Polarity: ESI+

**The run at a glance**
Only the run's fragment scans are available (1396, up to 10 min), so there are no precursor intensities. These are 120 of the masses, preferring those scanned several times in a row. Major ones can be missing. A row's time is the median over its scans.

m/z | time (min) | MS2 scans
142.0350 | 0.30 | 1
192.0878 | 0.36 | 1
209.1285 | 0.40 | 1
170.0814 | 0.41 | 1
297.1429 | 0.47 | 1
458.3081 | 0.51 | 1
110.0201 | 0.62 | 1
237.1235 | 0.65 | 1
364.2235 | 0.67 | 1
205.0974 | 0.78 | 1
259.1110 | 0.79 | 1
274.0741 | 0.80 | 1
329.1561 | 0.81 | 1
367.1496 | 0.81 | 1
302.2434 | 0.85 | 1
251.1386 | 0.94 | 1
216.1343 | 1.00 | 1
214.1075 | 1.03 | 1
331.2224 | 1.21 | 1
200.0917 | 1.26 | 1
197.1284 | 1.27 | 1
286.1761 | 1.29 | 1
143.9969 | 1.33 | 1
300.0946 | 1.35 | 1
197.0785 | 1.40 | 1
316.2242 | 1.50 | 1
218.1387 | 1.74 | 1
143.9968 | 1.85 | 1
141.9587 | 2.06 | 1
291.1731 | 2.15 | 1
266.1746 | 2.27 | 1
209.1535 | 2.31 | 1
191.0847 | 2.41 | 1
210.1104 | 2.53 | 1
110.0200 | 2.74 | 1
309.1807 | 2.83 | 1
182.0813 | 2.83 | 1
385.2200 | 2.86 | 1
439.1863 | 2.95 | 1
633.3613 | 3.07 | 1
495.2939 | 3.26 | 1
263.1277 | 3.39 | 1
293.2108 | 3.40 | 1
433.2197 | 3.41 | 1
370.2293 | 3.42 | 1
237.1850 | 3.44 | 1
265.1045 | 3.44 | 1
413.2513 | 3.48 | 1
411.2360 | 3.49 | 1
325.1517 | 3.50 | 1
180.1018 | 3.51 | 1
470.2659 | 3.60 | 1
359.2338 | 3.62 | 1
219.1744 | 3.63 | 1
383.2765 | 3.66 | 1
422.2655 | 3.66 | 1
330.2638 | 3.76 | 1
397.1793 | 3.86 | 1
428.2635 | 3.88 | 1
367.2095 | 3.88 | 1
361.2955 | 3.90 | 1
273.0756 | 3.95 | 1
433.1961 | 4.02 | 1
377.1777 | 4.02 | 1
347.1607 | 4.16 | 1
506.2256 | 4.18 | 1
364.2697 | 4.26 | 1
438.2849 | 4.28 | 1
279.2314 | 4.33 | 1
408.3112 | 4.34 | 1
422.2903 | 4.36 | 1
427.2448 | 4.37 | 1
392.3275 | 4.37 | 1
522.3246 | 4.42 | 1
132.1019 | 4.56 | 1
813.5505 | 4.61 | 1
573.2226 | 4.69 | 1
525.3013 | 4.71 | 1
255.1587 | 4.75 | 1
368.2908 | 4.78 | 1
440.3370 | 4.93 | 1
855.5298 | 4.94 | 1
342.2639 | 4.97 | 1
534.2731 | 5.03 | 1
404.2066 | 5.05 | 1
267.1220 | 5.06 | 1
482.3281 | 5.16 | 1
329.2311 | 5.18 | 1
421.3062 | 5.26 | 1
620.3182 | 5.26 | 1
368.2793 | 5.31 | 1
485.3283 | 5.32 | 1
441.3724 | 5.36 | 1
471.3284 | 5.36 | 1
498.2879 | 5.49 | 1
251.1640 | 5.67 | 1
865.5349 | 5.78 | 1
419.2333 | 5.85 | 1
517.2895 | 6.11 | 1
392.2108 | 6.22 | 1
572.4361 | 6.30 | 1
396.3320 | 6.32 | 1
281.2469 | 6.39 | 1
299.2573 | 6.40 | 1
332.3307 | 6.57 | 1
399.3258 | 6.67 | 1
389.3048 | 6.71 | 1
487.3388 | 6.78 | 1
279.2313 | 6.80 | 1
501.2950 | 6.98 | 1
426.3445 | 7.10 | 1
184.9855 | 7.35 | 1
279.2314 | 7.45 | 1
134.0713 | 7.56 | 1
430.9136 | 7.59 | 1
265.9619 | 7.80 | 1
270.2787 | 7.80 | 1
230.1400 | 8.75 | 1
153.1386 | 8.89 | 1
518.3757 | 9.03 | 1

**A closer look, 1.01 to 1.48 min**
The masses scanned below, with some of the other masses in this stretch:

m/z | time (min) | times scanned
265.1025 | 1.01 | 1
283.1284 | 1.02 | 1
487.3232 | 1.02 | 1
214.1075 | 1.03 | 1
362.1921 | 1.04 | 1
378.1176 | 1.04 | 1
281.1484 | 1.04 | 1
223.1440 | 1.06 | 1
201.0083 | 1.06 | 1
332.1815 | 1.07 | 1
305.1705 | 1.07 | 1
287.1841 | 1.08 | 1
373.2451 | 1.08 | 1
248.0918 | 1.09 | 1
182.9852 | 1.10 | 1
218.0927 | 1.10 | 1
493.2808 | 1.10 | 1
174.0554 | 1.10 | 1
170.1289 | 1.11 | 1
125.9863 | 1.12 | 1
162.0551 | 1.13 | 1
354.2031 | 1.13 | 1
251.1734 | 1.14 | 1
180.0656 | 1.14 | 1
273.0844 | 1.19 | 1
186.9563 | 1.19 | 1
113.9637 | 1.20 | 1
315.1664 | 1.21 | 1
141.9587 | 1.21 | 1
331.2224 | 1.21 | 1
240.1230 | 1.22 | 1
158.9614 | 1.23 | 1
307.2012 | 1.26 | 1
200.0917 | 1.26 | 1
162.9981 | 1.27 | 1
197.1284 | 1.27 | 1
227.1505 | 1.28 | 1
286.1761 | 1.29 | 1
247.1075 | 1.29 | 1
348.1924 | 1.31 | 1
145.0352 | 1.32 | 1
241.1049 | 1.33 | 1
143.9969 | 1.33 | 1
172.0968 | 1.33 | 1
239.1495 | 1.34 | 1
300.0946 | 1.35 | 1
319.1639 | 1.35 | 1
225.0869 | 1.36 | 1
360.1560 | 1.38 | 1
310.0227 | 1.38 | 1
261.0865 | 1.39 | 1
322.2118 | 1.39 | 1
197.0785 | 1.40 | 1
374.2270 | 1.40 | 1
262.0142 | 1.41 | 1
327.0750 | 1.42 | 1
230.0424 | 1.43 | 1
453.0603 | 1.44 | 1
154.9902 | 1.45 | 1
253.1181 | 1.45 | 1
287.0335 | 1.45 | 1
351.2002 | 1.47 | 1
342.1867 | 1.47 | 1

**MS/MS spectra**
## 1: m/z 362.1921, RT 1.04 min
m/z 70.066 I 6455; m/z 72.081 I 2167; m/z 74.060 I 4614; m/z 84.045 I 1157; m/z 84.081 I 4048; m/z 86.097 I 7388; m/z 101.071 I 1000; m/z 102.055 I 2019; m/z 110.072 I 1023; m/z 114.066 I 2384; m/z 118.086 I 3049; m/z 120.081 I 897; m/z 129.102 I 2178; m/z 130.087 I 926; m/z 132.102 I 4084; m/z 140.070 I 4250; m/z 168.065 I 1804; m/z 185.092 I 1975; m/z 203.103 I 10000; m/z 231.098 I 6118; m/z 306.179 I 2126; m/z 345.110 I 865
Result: Tentative composition C15H28N3O7+. Confidence 0.69.
Peak assignments:
- 231.098 C9H15N2O5+ (C6H13NO2 lost)
- 203.103 C8H15N2O4+ (C7H13NO3 lost)
- 185.092 C8H13N2O3+ (C7H15NO4 lost)
- 168.065 C8H10NO3+ (C7H18N2O4 lost)
- 140.070 C7H10NO2+
- 132.102 C6H14NO2+
- 130.087 C6H12NO2+
- 129.102 C6H13N2O+
- 120.081 C8H10N+
- 118.086 C5H12NO2+
- 114.066 C4H8N3O+
- 110.072 C5H8N3+
- 102.055 C4H8NO2+
- 101.071 C4H9N2O+
- 86.097 C5H12N+
- 84.081 C5H10N+
- 84.045 C4H6NO+
- 74.060 C3H8NO+
- 72.081 C4H10N+
- 70.066 C4H8N+

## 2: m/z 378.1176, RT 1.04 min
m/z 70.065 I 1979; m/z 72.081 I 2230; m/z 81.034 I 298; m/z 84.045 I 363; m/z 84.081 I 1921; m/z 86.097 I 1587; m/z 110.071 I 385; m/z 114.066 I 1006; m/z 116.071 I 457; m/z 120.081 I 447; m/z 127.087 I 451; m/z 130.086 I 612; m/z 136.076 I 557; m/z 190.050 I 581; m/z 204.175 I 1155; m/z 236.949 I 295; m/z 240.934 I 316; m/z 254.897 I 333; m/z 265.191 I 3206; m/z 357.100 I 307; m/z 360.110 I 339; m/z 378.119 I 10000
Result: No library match. No confident formula. Low-mass fragments fit 130.086 C6H12NO2+, 127.087 C6H11N2O+, 120.081 C8H10N+, 116.071 C5H10NO2+, 114.066 C4H8N3O+, 110.071 C5H8N3+, 86.097 C5H12N+, 84.081 C5H10N+, 84.045 C4H6NO+, 81.034 C5H5O+, 72.081 C4H10N+, 70.065 C4H8N+.

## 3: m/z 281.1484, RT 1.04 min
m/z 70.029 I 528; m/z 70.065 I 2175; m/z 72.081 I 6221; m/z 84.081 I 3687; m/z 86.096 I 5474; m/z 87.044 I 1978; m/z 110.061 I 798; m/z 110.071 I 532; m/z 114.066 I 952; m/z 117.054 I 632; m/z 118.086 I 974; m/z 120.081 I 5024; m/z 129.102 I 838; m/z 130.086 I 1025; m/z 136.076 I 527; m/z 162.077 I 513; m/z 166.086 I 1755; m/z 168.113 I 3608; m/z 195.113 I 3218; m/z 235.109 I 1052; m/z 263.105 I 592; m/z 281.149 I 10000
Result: Tentative composition C14H21N2O4+. Confidence 0.53.
Peak assignments:
- 281.149 precursor
- 235.109 C12H15N2O3+ (C2H6O lost)
- 195.113 C10H15N2O2+ (C4H6O2 lost)
- 166.086 C9H12NO2+ (C5H9NO2 lost)
- 136.076 C8H10NO+ (C6H11NO3 lost)
- 130.086 C6H12NO2+ (C8H9NO2 lost)
- 129.102 C6H13N2O+ (C8H8O3 lost)
- 120.081 C8H10N+ (C6H11NO4 lost)
- 118.086 C5H12NO2+ (C9H9NO2 lost)
- 117.054 C5H9O3+ (C9H12N2O lost)
- 110.061 C6H8NO+ (C8H13NO3 lost)
- 87.044 C4H7O2+ (C10H14N2O2 lost)
- 86.096 C5H12N+ (C9H9NO4 lost)
- 84.081 C5H10N+ (C9H11NO4 lost)
- 72.081 C4H10N+
- 70.065 C4H8N+
- 70.029 C3H4NO+

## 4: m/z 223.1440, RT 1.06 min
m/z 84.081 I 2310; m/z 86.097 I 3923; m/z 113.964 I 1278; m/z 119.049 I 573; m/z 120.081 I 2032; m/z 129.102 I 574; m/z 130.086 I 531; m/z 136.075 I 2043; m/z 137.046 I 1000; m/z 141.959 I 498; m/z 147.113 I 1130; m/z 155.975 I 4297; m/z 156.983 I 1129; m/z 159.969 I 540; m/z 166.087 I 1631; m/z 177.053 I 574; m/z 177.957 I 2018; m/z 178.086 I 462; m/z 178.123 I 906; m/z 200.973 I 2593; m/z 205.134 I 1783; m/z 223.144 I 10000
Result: Tentative composition C12H19N2O2+. Confidence 0.50.
Peak assignments:
- 223.144 precursor
- 205.134 C12H17N2O+ (H2O lost)
- 178.123 C11H16NO+ (CH3NO lost)
- 178.086 C10H12NO2+ (C2H7N lost)
- 166.087 C9H12NO2+ (C3H7N lost)
- 147.113 C6H15N2O2+ (C6H4 lost)
- 136.075 C8H10NO+ (C4H9NO lost)
- 130.086 C6H12NO2+ (C6H7N lost)
- 129.102 C6H13N2O+ (C6H6O lost)
- 120.081 C8H10N+ (C4H9NO2 lost)
- 119.049 C8H7O+ (C4H12N2O lost)
- 86.097 C5H12N+ (C7H7NO2 lost)
- 84.081 C5H10N+ (C7H9NO2 lost)

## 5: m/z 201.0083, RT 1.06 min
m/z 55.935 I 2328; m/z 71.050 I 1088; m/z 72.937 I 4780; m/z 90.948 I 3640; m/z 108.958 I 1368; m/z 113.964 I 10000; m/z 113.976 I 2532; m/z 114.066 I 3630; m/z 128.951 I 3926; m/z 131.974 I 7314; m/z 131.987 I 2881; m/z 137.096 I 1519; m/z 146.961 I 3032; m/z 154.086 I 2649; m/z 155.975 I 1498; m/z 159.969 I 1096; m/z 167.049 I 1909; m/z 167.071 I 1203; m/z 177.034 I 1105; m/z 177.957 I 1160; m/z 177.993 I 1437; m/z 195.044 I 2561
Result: Likely inorganic or metal-containing ion. Confidence 0.80.

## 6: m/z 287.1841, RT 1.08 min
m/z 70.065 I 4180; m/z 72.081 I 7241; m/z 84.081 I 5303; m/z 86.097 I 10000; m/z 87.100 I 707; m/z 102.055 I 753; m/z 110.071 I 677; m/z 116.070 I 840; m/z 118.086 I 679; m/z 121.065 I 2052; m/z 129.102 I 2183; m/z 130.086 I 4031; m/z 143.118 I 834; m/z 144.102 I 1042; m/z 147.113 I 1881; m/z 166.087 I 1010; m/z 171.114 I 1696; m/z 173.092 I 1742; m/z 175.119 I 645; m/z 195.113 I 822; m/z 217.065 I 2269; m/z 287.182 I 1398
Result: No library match. No confident formula. Low-mass fragments fit 143.118 C7H15N2O+, 110.071 C5H8N3+, 86.097 C5H12N+, 84.081 C5H10N+, 72.081 C4H10N+, 70.065 C4H8N+.

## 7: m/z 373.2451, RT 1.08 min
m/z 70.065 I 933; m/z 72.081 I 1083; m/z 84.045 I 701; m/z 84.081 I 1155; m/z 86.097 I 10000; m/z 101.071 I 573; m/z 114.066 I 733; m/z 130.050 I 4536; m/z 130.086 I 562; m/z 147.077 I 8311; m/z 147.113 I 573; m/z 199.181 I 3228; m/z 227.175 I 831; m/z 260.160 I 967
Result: [M+H]+ of C17H32N4O5; a weak lead is Ile-Ile-Gln, CCC(C)C(N)C(=O)NC(C(=O)NC(CCC(N)=O)C(=O)O)C(C)CC or something close to it. Confidence 0.52.
Peak assignments:
- 260.160 C11H22N3O4+ (C6H11NO lost)
- 227.175 C12H23N2O2+ (C5H10N2O3 lost)
- 199.181 C11H23N2O+ (C6H10N2O4 lost)
- 147.113 C6H15N2O2+
- 147.077 C5H11N2O3+
- 130.086 C6H12NO2+
- 130.050 C5H8NO3+
- 114.066 C4H8N3O+
- 101.071 C4H9N2O+
- 86.097 C5H12N+
- 84.081 C5H10N+
- 84.045 C4H6NO+
- 72.081 C4H10N+
- 70.065 C4H8N+
Ranked candidates for C17H32N4O5 [M+H]+:
- Ile-Ile-Gln, CCC(C)C(N)C(=O)NC(C(=O)NC(CCC(N)=O)C(=O)O)C(C)CC, p=0.12
- Ile-Leu-Gln, CCC(C)C(N)C(=O)NC(CC(C)C)C(=O)NC(CCC(N)=O)C(=O)O, p=0.04
- Leu-Leu-Gln, CC(C)CC(N)C(=O)NC(CC(C)C)C(=O)NC(CCC(N)=O)C(=O)O, p=0.03
- not listed, p=0.81

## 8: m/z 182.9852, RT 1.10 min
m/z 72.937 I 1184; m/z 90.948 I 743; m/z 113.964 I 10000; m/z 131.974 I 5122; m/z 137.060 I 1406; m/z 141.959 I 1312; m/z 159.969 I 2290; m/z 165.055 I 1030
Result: Likely inorganic or metal-containing ion. Confidence 0.80.

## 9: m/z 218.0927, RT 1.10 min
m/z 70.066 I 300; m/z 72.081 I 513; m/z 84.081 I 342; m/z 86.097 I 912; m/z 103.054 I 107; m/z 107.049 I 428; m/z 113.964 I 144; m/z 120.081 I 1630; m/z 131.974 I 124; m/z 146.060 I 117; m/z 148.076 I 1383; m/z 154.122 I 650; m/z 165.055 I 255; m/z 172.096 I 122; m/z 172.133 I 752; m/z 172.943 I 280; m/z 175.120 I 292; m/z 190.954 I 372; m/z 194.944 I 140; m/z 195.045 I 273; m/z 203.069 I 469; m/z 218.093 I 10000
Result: Tentative composition C11H12N3O2+.

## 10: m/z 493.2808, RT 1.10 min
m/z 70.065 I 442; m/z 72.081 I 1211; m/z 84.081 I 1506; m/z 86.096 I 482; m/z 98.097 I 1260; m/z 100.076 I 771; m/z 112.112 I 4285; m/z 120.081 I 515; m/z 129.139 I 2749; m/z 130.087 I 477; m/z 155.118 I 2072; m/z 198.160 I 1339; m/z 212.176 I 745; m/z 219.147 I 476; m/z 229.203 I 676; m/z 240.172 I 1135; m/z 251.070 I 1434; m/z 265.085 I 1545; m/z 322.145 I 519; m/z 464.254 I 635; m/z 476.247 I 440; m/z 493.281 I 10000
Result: [M+H]+ of C28H36N4O4; a weak lead is O=C1C2c3cc(ccc3OC2c2ccc(O)cc2)C2CC(O)=NCCCN1CCCCNCCCN2 or something close to it. Confidence 0.52.
Peak assignments:
- 493.281 precursor
- 464.254 C27H34N3O4+ (CH3N lost)
- 322.145 C20H20NO3+ (C8H17N3O lost)
- 265.085 C17H13O3+
- 251.070 C16H11O3+
- 240.172 C12H22N3O2+
- 229.203 C11H25N4O+
- 212.176 C11H22N3O+
- 198.160 C10H20N3O+
- 155.118 C8H15N2O+
- 130.087 C6H12NO2+
- 129.139 C7H17N2+
- 120.081 C8H10N+
- 112.112 C7H14N+
- 100.076 C5H10NO+
- 98.097 C6H12N+
- 86.096 C5H12N+
- 84.081 C5H10N+
- 72.081 C4H10N+
- 70.065 C4H8N+
Ranked candidates for C28H36N4O4 [M+H]+:
- O=C1C2c3cc(ccc3OC2c2ccc(O)cc2)C2CC(O)=NCCCN1CCCCNCCCN2, p=0.42
- O=C1CC2NCCCNCCCCN(CCCN1)C(=O)C1c3c(cccc32)OC1c1ccc(O)cc1, p=0.13
- O=C1CC2NCCCNCCCCN(CCCN1)C(=O)C=Cc1ccc(O)c(c1)Oc1ccc2cc1, p=0.06
- not listed, p=0.39

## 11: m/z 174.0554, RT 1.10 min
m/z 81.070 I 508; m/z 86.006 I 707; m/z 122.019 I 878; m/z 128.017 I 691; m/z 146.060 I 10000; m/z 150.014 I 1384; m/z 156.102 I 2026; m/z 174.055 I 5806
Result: Ion C10H8NO2+, likely [M+H]+ of C10H7NO2; structure open. A better scan would help confirm this. Confidence 0.79.
Peak assignments:
- 174.055 precursor
- 146.060 C9H8NO+ (CO lost)

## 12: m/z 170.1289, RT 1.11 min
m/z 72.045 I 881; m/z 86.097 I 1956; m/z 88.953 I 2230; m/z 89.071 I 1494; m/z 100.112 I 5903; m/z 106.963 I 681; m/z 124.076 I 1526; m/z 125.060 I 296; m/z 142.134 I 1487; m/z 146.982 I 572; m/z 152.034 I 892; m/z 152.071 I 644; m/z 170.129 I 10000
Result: Ion C8H16N3O+, likely [M+H]+ of C8H15N3O; structure open. Confidence 0.71.
Peak assignments:
- 170.129 precursor
- 142.134 C7H16N3+ (CO lost)
- 124.076 C7H10NO+ (CH6N2 lost)
- 100.112 C6H14N+ (C2H2N2O lost)
- 89.071 C3H9N2O+ (C5H7N lost)
- 86.097 C5H12N+ (C3H4N2O lost)
- 72.045 C3H6NO+ (C5H10N2 lost)
Ranked candidates for C8H15N3O [M+H]+:
- 2-amino-4-pentyl-1,4-dihydroimidazol-5-one, CCCCCC1N=C(N)NC1=O, p=0.18
- not listed, p=0.82

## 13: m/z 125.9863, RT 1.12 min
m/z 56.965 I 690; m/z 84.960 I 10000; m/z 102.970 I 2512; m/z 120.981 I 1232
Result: Probably not a sample metabolite as such: calcium adduct ion, CaC3H4NO2+. Confidence 0.65.

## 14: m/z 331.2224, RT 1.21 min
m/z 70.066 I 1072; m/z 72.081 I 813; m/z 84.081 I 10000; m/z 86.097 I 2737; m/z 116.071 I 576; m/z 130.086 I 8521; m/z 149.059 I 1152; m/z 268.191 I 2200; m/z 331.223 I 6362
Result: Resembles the [M+H]+ spectrum of Lys-C8:0 (CCCCCCCC(=O)NC(CCCCN)C(=O)O, m/z 273.2173); the precursor differs by +C2H2O2. That gives C16H30N2O5 ([M+H]+). The scaffold is a hypothesis.
Peak assignments:
- 331.223 precursor
- 268.191 C15H26NO3+ (CH5NO2 lost)
- 130.086 C6H12NO2+
- 116.071 C5H10NO2+
- 86.097 C5H12N+
- 84.081 C5H10N+
- 72.081 C4H10N+
- 70.066 C4H8N+

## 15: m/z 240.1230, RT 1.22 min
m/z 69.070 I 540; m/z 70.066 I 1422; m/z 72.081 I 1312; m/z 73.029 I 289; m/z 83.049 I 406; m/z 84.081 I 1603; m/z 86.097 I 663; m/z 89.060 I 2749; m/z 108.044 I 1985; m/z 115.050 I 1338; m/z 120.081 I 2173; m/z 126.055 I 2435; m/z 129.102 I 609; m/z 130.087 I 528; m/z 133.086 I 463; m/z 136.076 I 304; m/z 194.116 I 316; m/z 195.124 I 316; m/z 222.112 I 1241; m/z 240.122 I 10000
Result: The ion is C12H18NO4+. Confidence 0.96.
Peak assignments:
- 240.122 precursor
- 222.112 C12H16NO3+ (H2O lost)
- 136.076 C8H10NO+ (C4H8O3 lost)
- 133.086 C6H13O3+ (C6H5NO lost)
- 130.087 C6H12NO2+ (C6H6O2 lost)
- 126.055 C6H8NO2+ (C6H10O2 lost)
- 120.081 C8H10N+ (C4H8O4 lost)
- 108.044 C6H6NO+ (C6H12O3 lost)
- 89.060 C4H9O2+ (C8H9NO2 lost)
- 86.097 C5H12N+ (C7H6O4 lost)
- 84.081 C5H10N+ (C7H8O4 lost)
- 83.049 C5H7O+ (C7H11NO3 lost)
- 73.029 C3H5O2+ (C9H13NO2 lost)
- 72.081 C4H10N+ (C8H8O4 lost)
- 70.066 C4H8N+ (C8H10O4 lost)
- 69.070 C5H9+ (C7H9NO4 lost)

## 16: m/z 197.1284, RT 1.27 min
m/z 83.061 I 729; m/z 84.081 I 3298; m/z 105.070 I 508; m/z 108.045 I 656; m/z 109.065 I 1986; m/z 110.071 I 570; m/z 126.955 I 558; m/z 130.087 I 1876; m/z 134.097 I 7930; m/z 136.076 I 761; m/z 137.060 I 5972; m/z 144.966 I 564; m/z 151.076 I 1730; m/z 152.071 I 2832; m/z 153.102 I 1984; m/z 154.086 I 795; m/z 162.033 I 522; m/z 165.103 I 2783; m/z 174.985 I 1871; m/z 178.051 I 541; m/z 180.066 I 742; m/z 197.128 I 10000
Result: The ion is C10H17N2O2+. Confidence 1.00.
Peak assignments:
- 197.128 precursor
- 165.103 C9H13N2O+ (CH4O lost)
- 154.086 C8H12NO2+ (C2H5N lost)
- 153.102 C8H13N2O+ (C2H4O lost)
- 152.071 C8H10NO2+ (C2H7N lost)
- 151.076 C9H11O2+ (CH6N2 lost)
- 137.060 C8H9O2+ (C2H8N2 lost)
- 136.076 C8H10NO+ (C2H7NO lost)
- 134.097 C9H12N+ (CH5NO2 lost)
- 130.087 C6H12NO2+ (C4H5N lost)
- 109.065 C7H9O+ (C3H8N2O lost)
- 108.045 C6H6NO+ (C4H11NO lost)
- 105.070 C8H9+ (C2H8N2O2 lost)
- 84.081 C5H10N+ (C5H7NO2 lost)
- 83.061 C4H7N2+ (C6H10O2 lost)

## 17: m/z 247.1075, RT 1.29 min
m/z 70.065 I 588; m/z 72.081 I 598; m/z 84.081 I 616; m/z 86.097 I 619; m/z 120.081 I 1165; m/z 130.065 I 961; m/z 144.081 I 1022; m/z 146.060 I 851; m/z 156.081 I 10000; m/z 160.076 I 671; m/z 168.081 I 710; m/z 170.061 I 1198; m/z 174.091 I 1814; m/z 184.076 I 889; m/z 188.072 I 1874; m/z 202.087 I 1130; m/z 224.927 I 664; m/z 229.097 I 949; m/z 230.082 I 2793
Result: Ion C13H15N2O3+, likely [M+H]+ of C13H14N2O3; structure open. Confidence 0.94.
Peak assignments:
- 230.082 C13H12NO3+ (NH3 lost)
- 229.097 C13H13N2O2+ (H2O lost)
- 202.087 C12H12NO2+ (CH3NO lost)
- 184.076 C12H10NO+ (CH5NO2 lost)
- 174.091 C11H12NO+ (C2H3NO2 lost)
- 170.061 C11H8NO+ (C2H7NO2 lost)
- 168.081 C12H10N+ (CH5NO3 lost)
- 160.076 C10H10NO+ (C3H5NO2 lost)
- 156.081 C11H10N+ (C2H5NO3 lost)
- 146.060 C9H8NO+ (C4H7NO2 lost)
- 144.081 C10H10N+ (C3H5NO3 lost)
- 130.065 C9H8N+ (C4H7NO3 lost)
- 120.081 C8H10N+ (C5H5NO3 lost)
- 84.081 C5H10N+ (C8H5NO3 lost)
- 72.081 C4H10N+ (C9H5NO3 lost)
- 70.065 C4H8N+ (C9H7NO3 lost)
Ranked candidates for C13H14N2O3 [M+H]+:
- O=C(O)C1Cc2c([nH]c3ccccc23)C(CO)N1, p=0.43
- 2-amino-5-(1H-indol-3-yl)-4-oxopentanoic acid, NC(CC(=O)Cc1c[nH]c2ccccc12)C(=O)O, p=0.04
- not listed, p=0.53

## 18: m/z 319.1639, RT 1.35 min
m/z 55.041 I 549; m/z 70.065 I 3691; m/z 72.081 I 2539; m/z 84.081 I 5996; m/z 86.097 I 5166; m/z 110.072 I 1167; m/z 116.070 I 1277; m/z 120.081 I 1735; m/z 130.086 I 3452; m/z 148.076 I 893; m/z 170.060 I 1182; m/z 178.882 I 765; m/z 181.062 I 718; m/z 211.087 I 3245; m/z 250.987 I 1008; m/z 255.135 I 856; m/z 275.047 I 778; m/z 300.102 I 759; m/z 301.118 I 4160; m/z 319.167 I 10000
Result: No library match. No confident formula. Low-mass fragments fit 130.086 C6H12NO2+, 120.081 C8H10N+, 116.070 C5H10NO2+, 86.097 C5H12N+, 84.081 C5H10N+, 72.081 C4H10N+, 70.065 C4H8N+.

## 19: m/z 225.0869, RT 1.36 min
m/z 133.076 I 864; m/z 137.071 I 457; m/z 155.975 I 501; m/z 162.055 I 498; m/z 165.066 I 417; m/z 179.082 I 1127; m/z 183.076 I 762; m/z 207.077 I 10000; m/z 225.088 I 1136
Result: Ion C10H13N2O4+, likely [M+H]+ of C10H12N2O4; structure open. Confidence 0.71.
Peak assignments:
- 225.088 precursor
- 207.077 C10H11N2O3+ (H2O lost)
- 183.076 C8H11N2O3+ (C2H2O lost)
- 179.082 C9H11N2O2+ (CH2O2 lost)
- 165.066 C8H9N2O2+ (C2H4O2 lost)
- 162.055 C9H8NO2+ (CH5NO2 lost)
- 137.071 C7H9N2O+ (C3H4O3 lost)
- 133.076 C8H9N2+ (C2H4O4 lost)

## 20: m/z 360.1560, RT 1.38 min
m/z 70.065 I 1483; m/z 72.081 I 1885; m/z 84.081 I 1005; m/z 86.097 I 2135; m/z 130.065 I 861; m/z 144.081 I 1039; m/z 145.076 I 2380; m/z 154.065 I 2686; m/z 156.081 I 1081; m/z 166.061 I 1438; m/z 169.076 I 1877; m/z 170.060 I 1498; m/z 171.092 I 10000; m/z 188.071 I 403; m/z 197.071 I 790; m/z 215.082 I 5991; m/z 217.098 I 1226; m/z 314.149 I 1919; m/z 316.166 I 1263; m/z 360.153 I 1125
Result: Ion C18H22N3O5+, likely [M+H]+ of C18H21N3O5; structure open. Confidence 0.93.
Peak assignments:
- 360.153 precursor
- 316.166 C17H22N3O3+ (CO2 lost)
- 314.149 C17H20N3O3+ (CH2O2 lost)
- 217.098 C12H13N2O2+ (C6H9NO3 lost)
- 215.082 C12H11N2O2+ (C6H11NO3 lost)
- 197.071 C12H9N2O+ (C6H13NO4 lost)
- 188.071 C11H10NO2+ (C7H12N2O3 lost)
- 171.092 C11H11N2+ (C7H11NO5 lost)
- 170.060 C11H8NO+ (C7H14N2O4 lost)
- 169.076 C11H9N2+ (C7H13NO5 lost)
- 166.061 C7H8N3O2+ (C11H14O3 lost)
- 156.081 C11H10N+
- 154.065 C11H8N+
- 145.076 C9H9N2+
- 144.081 C10H10N+
- 130.065 C9H8N+
- 86.097 C5H12N+
- 84.081 C5H10N+
- 72.081 C4H10N+
- 70.065 C4H8N+
Ranked candidates for C18H21N3O5 [M+H]+:
- CC(C)C(NC(=O)C1Cc2c([nH]c3ccccc23)C(C(=O)O)N1)C(=O)O (in silico), p=0.10
- not listed, p=0.90

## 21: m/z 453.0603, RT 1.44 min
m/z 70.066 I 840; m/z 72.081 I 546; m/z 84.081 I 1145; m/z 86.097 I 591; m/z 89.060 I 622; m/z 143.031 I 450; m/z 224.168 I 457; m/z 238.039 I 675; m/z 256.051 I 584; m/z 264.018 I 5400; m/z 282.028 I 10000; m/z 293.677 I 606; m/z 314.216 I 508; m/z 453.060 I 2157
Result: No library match. Candidate ion formulas, none certain: C18H17N2O10S+, score 0.74. Top candidate: [M+H]+ of C18H16N2O10S. Under C18H17N2O10S+: fragments: 282.028 C8H12NO8S+, 264.018 C8H10NO7S+, 89.060 C4H9O2+, 84.081 C5H10N+, 72.081 C4H10N+, 70.066 C4H8N+.

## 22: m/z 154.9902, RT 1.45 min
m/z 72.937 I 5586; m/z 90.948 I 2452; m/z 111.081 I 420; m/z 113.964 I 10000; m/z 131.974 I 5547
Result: Likely inorganic or metal-containing ion. Confidence 0.80.

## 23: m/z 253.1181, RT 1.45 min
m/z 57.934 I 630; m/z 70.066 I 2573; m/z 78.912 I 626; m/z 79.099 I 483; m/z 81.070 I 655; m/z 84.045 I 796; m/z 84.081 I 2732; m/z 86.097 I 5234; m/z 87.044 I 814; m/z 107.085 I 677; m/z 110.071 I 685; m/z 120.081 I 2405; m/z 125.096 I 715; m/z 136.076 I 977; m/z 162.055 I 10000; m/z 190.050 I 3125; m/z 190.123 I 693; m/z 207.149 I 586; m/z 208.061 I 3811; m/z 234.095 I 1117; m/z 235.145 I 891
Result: The ion is C12H17N2O4+. Confidence 0.99.
Peak assignments:
- 208.061 C10H10NO4+ (C2H7N lost)
- 190.050 C10H8NO3+
- 162.055 C9H8NO2+ (C3H9NO2 lost)
- 136.076 C8H10NO+ (C4H7NO3 lost)
- 125.096 C8H13O+ (C4H4N2O3 lost)
- 120.081 C8H10N+ (C4H7NO4 lost)
- 107.085 C8H11+ (C4H6N2O4 lost)
- 87.044 C4H7O2+ (C8H10N2O2 lost)
- 86.097 C5H12N+ (C7H5NO4 lost)
- 84.081 C5H10N+ (C7H7NO4 lost)
- 84.045 C4H6NO+ (C8H11NO3 lost)
- 81.070 C6H9+ (C6H8N2O4 lost)
- 70.066 C4H8N+ (C8H9NO4 lost)

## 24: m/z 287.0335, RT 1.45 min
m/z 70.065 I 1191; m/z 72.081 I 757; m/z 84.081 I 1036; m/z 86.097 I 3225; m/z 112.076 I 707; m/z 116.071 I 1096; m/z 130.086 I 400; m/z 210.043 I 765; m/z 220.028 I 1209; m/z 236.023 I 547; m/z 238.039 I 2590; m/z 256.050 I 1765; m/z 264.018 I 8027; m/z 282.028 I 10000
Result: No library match. No confident formula. Low-mass fragments fit 86.097 C5H12N+, 84.081 C5H10N+, 72.081 C4H10N+, 70.065 C4H8N+.

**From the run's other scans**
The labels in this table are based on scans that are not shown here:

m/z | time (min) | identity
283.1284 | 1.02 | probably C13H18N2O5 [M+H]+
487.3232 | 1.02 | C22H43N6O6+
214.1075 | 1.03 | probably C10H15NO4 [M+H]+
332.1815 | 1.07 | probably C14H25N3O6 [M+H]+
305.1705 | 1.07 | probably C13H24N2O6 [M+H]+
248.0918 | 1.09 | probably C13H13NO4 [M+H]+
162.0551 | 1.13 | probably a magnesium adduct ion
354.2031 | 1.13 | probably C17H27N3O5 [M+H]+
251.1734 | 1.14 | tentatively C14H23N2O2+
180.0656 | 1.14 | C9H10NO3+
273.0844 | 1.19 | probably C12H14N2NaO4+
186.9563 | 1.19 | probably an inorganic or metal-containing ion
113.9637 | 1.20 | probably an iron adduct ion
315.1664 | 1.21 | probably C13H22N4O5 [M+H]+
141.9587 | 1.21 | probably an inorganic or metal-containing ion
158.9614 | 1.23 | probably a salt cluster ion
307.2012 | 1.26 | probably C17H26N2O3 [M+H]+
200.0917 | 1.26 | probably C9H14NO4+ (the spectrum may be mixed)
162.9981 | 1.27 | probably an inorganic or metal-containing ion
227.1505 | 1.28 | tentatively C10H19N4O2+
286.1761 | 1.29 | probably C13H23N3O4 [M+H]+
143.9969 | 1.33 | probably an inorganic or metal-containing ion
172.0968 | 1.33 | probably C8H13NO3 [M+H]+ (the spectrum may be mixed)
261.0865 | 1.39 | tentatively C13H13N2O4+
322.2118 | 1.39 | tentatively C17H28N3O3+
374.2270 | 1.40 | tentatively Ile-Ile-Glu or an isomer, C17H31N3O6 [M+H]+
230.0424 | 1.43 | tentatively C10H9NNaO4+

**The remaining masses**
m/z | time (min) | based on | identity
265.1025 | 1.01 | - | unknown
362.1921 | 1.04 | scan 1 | tentatively C15H28N3O7+
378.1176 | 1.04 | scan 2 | unknown
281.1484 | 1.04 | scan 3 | tentatively C14H21N2O4+
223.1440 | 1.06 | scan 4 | tentatively C12H19N2O2+
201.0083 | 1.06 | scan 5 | probably an inorganic or metal-containing ion
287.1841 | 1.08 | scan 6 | unknown
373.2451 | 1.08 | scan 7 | tentatively Ile-Ile-Gln or an isomer, C17H32N4O5 [M+H]+
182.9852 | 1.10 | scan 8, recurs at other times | probably an inorganic or metal-containing ion (perhaps background, or a peak's tail)
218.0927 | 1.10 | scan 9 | tentatively C11H12N3O2+
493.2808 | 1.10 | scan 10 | tentatively O=C1C2c3cc(ccc3OC2c2ccc(O)cc2)C2CC(O)=NCCCN1CCCCNCCCN2 or an isomer, C28H36N4O4 [M+H]+
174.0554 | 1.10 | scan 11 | probably C10H7NO2 [M+H]+
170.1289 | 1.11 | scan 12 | probably C8H15N3O [M+H]+
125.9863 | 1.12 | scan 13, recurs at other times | probably a calcium adduct ion (perhaps background, or a peak's tail)
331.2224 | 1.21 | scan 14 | probably C16H30N2O5 [M+H]+
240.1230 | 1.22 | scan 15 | C12H18NO4+
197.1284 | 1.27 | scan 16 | C10H17N2O2+
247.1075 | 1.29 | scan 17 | probably C13H14N2O3 [M+H]+
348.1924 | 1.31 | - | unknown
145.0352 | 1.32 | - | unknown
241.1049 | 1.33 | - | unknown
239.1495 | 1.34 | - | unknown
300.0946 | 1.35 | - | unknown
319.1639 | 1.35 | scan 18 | unknown
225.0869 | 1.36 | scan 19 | probably C10H12N2O4 [M+H]+
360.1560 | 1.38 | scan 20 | probably C18H21N3O5 [M+H]+
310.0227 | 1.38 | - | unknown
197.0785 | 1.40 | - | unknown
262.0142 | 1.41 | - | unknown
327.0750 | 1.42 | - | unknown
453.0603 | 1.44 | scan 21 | unknown
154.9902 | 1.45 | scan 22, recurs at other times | probably an inorganic or metal-containing ion (perhaps background, or a peak's tail)
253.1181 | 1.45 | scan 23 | C12H17N2O4+
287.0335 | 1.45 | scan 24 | unknown
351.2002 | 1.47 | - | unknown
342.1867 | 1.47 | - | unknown